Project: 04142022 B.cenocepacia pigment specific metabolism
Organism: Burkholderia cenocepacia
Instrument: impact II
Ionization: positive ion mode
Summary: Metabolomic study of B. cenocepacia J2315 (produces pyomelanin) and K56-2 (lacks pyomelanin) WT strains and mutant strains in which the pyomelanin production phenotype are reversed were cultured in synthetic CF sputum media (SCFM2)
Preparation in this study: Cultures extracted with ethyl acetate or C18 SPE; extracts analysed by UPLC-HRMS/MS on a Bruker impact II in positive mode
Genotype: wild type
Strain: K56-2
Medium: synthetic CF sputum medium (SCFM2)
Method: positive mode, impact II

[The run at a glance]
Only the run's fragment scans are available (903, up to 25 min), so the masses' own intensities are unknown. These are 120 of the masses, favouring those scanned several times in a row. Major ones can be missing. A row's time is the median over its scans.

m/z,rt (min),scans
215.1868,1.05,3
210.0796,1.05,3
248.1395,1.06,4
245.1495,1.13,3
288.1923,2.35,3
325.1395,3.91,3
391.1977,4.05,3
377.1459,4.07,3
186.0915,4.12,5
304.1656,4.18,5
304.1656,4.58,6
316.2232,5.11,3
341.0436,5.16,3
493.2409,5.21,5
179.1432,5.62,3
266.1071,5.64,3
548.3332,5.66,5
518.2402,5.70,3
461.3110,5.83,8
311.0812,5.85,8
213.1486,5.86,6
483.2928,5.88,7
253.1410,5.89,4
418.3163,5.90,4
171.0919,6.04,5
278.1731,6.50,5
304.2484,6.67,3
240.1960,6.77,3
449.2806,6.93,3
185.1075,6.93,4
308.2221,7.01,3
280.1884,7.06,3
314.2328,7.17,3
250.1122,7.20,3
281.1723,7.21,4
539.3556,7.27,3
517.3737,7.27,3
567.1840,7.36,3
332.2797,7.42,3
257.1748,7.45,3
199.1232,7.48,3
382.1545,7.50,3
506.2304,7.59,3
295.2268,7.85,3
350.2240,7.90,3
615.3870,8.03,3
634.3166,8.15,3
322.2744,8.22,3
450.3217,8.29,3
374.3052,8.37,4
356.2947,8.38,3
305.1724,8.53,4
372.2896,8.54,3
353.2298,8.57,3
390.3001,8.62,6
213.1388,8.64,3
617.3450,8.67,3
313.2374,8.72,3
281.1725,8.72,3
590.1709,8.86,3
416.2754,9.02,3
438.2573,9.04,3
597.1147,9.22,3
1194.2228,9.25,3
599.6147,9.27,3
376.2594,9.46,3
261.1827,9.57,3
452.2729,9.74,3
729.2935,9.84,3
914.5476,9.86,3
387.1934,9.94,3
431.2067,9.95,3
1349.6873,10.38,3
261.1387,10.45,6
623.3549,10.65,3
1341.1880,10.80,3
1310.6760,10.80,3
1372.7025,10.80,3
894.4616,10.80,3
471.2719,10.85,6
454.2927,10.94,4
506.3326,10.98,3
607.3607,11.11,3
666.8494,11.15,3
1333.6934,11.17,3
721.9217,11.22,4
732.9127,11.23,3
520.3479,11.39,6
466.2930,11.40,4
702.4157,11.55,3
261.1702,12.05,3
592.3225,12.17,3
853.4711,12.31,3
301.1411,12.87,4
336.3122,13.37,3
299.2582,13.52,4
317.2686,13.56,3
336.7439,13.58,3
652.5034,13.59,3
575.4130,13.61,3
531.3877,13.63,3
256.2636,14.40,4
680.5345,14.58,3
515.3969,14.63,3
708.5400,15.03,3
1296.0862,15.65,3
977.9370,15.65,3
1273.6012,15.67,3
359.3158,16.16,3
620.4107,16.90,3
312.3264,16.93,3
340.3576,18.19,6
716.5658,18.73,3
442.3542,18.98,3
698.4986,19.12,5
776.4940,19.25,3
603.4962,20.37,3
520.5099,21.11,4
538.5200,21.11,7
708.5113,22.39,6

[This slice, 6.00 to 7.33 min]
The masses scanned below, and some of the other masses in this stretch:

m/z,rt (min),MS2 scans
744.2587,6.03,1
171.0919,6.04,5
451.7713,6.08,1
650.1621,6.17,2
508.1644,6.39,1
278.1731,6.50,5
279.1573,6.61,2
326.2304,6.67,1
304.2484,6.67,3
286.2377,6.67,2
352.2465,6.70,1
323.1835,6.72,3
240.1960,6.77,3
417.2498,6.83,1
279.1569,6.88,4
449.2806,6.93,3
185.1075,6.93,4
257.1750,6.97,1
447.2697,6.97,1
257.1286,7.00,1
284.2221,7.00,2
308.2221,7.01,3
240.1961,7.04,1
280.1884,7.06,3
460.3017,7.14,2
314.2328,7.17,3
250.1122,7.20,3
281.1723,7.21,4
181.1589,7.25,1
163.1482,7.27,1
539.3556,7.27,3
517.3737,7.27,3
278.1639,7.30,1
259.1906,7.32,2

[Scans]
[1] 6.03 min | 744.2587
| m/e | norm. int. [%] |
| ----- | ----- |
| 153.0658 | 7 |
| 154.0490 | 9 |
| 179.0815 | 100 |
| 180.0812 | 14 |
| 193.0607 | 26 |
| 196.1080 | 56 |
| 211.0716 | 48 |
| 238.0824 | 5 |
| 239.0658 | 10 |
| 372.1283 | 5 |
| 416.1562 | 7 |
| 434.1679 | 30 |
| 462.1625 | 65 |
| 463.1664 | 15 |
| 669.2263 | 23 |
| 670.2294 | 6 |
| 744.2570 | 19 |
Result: Formula candidates: C28H47N3O18P+ 0.09. Precursor loses C2H5NO2 to 669.2263. Low-mass fragments fit 153.0658 C7H9N2O2+.

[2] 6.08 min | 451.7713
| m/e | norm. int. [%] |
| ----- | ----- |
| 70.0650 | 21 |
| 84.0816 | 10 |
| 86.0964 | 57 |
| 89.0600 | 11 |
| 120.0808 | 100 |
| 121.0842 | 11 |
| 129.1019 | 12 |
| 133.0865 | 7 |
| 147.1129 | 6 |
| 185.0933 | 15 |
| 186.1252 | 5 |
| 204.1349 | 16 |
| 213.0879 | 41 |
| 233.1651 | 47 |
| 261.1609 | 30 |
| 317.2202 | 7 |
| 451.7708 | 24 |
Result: Low-mass fragments fit 129.1019 C6H13N2O+, 120.0808 C8H10N+, 89.0600 C4H9O2+, 86.0964 C5H12N+, 70.0650 C4H8N+. Possible markers: 120.0808 (phenylalanine immonium), 86.0964 (leucine or isoleucine immonium), 70.0650 (proline immonium).

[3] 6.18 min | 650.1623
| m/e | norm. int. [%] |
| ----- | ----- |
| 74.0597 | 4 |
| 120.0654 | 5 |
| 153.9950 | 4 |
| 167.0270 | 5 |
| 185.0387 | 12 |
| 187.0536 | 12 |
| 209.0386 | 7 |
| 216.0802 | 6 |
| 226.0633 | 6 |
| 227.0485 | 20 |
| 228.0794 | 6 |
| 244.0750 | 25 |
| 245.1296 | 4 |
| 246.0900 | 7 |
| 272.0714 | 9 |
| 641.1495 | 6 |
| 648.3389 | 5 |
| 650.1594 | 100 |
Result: Low-mass fragments fit 120.0654 C4H10NO3+, 74.0597 C3H8NO+.

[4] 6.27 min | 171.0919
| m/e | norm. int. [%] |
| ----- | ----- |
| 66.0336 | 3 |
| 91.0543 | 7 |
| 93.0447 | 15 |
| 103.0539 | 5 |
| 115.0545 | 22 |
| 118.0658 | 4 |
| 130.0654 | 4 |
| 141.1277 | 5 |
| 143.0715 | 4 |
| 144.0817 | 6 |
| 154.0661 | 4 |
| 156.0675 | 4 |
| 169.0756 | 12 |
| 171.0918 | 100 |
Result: [M+H]+ of C11H10N2, probably 2-benzylpyrazine, c1ccc(Cc2cnccn2)cc1. Class: Diazines.
Structure candidates for C11H10N2 [M+H]+, most likely first: 2-benzylpyrazine, c1ccc(Cc2cnccn2)cc1 (0.74); none of these (0.26)

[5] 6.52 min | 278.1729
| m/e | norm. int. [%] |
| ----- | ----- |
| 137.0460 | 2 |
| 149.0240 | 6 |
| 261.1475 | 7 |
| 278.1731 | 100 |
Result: Ion formula probably C14H25NNaO3+. This scan alone may not settle the call.

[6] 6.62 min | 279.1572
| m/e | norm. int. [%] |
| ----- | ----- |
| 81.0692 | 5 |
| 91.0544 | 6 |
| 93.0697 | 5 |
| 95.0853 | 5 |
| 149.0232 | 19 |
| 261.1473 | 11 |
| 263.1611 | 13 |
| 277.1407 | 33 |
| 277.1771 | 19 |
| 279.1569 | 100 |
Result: Ion C14H24NaO4+, likely [M+Na]+ of C14H24O4; structure open.

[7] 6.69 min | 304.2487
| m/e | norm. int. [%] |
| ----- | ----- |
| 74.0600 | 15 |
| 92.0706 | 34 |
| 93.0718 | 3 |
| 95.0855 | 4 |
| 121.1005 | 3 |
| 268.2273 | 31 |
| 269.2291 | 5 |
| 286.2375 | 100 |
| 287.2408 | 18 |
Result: Ion C16H34NO4+, likely [M+H]+ of C16H33NO4; structure open.

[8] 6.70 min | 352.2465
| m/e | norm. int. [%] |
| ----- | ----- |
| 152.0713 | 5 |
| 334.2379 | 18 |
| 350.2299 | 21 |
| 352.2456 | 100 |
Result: Ion formula probably C18H35NNaO4+. This ion alone may not settle the call.

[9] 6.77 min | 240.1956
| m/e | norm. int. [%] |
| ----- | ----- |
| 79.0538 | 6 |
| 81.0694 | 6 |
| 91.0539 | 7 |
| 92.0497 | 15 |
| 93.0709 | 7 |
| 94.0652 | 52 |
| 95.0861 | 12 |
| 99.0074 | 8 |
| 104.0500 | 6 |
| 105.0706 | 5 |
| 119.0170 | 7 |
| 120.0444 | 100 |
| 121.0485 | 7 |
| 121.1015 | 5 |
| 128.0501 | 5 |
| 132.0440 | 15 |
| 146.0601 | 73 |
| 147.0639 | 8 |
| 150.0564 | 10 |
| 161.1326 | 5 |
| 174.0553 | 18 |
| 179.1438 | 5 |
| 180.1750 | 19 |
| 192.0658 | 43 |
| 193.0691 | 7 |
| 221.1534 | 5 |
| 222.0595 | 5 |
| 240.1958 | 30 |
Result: Ion formula probably C14H26NO2+.

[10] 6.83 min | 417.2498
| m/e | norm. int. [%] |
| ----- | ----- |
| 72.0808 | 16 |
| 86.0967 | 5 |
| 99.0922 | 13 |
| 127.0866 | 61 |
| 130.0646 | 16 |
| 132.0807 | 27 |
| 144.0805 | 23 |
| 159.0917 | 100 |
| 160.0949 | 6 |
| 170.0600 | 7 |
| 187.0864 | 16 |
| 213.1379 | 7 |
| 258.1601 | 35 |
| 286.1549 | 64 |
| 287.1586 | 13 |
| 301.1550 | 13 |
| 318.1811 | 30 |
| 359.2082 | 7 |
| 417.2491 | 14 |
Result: Ion C22H33N4O4+, likely [M+H]+ of C22H32N4O4; structure open.
Structure candidates for C22H32N4O4 [M+H]+, most likely first: CC(C)CC(NC(=O)C(Cc1c[nH]c2ccccc12)NC(=O)C(N)C(C)C)C(=O)O (0.08); CCC(C)C(NC(=O)C(Cc1c[nH]c2ccccc12)NC(=O)C(N)C(C)C)C(=O)O (0.05); none of these (0.87)

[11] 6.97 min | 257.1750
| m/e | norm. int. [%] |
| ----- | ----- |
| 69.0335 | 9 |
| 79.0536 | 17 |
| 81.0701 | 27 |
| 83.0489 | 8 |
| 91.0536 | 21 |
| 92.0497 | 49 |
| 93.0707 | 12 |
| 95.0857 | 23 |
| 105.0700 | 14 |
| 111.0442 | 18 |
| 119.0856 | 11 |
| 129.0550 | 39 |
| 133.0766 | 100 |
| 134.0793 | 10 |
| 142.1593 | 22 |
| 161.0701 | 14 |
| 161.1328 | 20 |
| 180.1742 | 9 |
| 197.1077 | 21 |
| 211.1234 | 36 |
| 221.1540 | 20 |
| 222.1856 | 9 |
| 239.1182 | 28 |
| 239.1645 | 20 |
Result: Ion formula probably C14H25O4+.

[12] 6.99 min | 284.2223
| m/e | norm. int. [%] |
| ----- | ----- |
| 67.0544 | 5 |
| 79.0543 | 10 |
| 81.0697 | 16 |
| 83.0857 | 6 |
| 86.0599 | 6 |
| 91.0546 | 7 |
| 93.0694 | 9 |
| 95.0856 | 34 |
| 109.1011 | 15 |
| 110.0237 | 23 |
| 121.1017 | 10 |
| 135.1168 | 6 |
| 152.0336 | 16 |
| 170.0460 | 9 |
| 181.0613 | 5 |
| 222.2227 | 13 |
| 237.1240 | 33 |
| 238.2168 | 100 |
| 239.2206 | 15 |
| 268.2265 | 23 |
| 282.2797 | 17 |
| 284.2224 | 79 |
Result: The ion is C16H30NO3+.

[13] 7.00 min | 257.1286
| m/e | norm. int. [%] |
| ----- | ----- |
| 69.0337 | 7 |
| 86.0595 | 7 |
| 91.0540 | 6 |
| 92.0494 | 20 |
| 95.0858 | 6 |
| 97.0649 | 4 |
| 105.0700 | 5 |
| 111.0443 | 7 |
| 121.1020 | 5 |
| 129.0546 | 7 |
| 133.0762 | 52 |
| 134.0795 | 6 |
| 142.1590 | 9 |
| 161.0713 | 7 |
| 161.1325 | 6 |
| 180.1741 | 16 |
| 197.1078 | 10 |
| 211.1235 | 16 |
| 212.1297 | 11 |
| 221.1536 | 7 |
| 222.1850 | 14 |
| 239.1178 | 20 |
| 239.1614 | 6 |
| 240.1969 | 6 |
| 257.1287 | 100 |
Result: The ion is C15H17N2O2+.

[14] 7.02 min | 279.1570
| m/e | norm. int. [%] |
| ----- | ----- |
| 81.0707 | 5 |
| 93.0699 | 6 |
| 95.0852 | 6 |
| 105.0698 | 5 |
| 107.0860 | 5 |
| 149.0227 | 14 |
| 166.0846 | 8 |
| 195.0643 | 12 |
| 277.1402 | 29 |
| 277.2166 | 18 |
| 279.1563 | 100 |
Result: Ion C14H24NaO4+, likely [M+Na]+ of C14H24O4; structure open.

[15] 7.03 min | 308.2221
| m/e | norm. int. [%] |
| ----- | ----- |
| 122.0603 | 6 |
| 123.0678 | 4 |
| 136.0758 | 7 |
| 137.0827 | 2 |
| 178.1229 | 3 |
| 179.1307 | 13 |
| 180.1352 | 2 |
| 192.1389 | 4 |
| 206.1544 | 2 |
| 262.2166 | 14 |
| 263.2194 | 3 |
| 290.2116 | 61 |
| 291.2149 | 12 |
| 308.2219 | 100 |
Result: Ion C18H30NO3+, likely [M+H]+ of C18H29NO3; structure open.

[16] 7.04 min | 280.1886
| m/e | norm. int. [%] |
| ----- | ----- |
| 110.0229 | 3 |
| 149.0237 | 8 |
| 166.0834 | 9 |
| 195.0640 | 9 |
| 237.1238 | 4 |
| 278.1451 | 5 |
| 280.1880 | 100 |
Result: The ion is C14H27NNaO3+. This scan alone may not settle the call.

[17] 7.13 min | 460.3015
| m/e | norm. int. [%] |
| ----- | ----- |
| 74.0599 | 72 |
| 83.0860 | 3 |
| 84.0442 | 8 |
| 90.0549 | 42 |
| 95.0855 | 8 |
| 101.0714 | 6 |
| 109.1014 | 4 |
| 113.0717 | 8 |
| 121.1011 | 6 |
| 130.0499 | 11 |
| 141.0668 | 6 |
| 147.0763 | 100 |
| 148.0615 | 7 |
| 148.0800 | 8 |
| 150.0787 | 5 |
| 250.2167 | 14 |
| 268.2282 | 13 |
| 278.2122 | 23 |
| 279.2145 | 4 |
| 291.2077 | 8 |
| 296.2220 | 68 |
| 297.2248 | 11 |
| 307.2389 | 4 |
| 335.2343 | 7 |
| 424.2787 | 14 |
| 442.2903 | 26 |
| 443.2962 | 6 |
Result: Ion C22H42N3O7+, likely [M+H]+ of C22H41N3O7; structure open.
Structure candidates for C22H41N3O7 [M+H]+, most likely first: CCCCCCCCCCC(O)CC(=O)NC(C(=O)NCC(=O)NC(C)C(=O)O)C(C)O (in silico) (0.21); none of these (0.79)

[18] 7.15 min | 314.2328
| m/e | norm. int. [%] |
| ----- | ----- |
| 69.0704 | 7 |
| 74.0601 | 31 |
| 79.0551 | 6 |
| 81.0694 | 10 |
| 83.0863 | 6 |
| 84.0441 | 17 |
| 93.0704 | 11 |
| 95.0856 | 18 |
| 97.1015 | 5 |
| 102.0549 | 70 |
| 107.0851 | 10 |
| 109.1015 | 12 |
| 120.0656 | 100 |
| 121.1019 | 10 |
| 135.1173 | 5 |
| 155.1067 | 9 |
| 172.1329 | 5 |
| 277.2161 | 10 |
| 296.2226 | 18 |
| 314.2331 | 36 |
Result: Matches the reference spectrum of FA 13:1 amide of threonine: C17H31NO4, ion [M+H]+.

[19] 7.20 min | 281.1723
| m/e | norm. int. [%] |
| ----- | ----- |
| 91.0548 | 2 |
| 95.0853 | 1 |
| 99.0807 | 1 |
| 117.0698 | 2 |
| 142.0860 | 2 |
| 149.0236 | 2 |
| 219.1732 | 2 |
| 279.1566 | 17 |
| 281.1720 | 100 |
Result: Ion C14H26NaO4+, likely [M+Na]+ of C14H26O4; structure open.

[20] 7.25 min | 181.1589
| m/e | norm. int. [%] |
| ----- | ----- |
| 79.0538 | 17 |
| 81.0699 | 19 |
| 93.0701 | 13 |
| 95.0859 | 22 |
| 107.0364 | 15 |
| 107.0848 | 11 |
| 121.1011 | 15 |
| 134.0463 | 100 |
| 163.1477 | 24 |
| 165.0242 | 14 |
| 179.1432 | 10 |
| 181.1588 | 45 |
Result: The ion is C12H21O+.

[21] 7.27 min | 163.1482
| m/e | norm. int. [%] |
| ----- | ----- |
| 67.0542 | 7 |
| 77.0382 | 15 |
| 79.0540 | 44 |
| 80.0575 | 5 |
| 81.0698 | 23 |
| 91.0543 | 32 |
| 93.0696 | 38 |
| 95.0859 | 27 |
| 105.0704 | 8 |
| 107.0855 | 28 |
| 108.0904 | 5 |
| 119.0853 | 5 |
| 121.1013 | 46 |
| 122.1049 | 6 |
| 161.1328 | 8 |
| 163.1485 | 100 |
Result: The ion is C12H19+.

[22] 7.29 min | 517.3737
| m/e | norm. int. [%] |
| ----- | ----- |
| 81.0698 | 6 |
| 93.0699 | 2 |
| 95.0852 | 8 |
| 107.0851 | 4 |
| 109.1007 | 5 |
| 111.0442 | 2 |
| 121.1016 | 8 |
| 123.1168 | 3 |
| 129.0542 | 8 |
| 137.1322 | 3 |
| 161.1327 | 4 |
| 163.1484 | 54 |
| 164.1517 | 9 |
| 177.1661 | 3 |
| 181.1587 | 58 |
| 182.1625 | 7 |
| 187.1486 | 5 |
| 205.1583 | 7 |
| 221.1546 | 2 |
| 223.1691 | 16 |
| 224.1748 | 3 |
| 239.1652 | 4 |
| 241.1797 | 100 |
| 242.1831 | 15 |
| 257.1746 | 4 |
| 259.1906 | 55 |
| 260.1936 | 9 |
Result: Appears at about the same time as scan 19, and together they fit one molecule, C14H26O4, as [M+Na]+ there and [2M+H]+ here. So this ion is probably C28H53O8+.

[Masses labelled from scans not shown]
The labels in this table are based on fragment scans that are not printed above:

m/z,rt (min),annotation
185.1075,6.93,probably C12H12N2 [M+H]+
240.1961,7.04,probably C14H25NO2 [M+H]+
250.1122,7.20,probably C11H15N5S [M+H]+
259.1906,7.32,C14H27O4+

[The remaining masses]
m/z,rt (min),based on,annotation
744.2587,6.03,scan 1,unknown
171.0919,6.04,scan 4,"likely 2-benzylpyrazine, C11H10N2 [M+H]+"
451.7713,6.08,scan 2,unknown
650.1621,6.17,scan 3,unknown
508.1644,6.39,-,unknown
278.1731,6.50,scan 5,tentatively C14H25NNaO3+
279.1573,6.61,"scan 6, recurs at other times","probably C14H24O4 [M+Na]+ (perhaps background, or a peak's tail)"
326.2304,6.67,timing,probably [M+Na]+ of the molecule that gives 304.2484 (C16H33NO4)
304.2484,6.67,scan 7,probably C16H33NO4 [M+H]+
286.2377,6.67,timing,probably [M+H-H2O]+ of the molecule that gives 304.2484 (C16H33NO4)
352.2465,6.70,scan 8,tentatively C18H35NNaO4+
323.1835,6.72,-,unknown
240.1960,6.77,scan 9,tentatively C14H26NO2+
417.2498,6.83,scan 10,probably C22H32N4O4 [M+H]+
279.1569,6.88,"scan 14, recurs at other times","probably C14H24O4 [M+Na]+ (perhaps background, or a peak's tail)"
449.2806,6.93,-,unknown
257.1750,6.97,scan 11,tentatively C14H25O4+
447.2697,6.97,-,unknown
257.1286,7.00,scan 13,C15H17N2O2+
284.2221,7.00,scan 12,C16H30NO3+
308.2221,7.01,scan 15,probably C18H29NO3 [M+H]+
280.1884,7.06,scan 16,probably C14H27NNaO3+
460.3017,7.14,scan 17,probably C22H41N3O7 [M+H]+
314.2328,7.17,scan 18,"putatively FA 13:1 amide of threonine, C17H31NO4 [M+H]+"
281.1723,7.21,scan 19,probably C14H26O4 [M+Na]+
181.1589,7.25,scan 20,probably C12H21O+
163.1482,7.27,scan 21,C12H19+
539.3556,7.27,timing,probably [2M+Na]+ of the molecule that gives 281.1723 (C14H26O4)
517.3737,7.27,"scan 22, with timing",probably [2M+H]+ of the molecule that gives 281.1723 (C14H26O4)
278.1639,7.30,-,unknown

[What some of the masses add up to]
- At 6.67 min, 3 masses probably come from one molecule, C16H33NO4: 304.2484 [M+H]+, 326.2304 [M+Na]+ and 286.2377 [M+H-H2O]+.
- At 7.21 min, 3 masses probably come from one molecule, C14H26O4: 281.1723 [M+Na]+, 517.3737 [2M+H]+ and 539.3556 [2M+Na]+.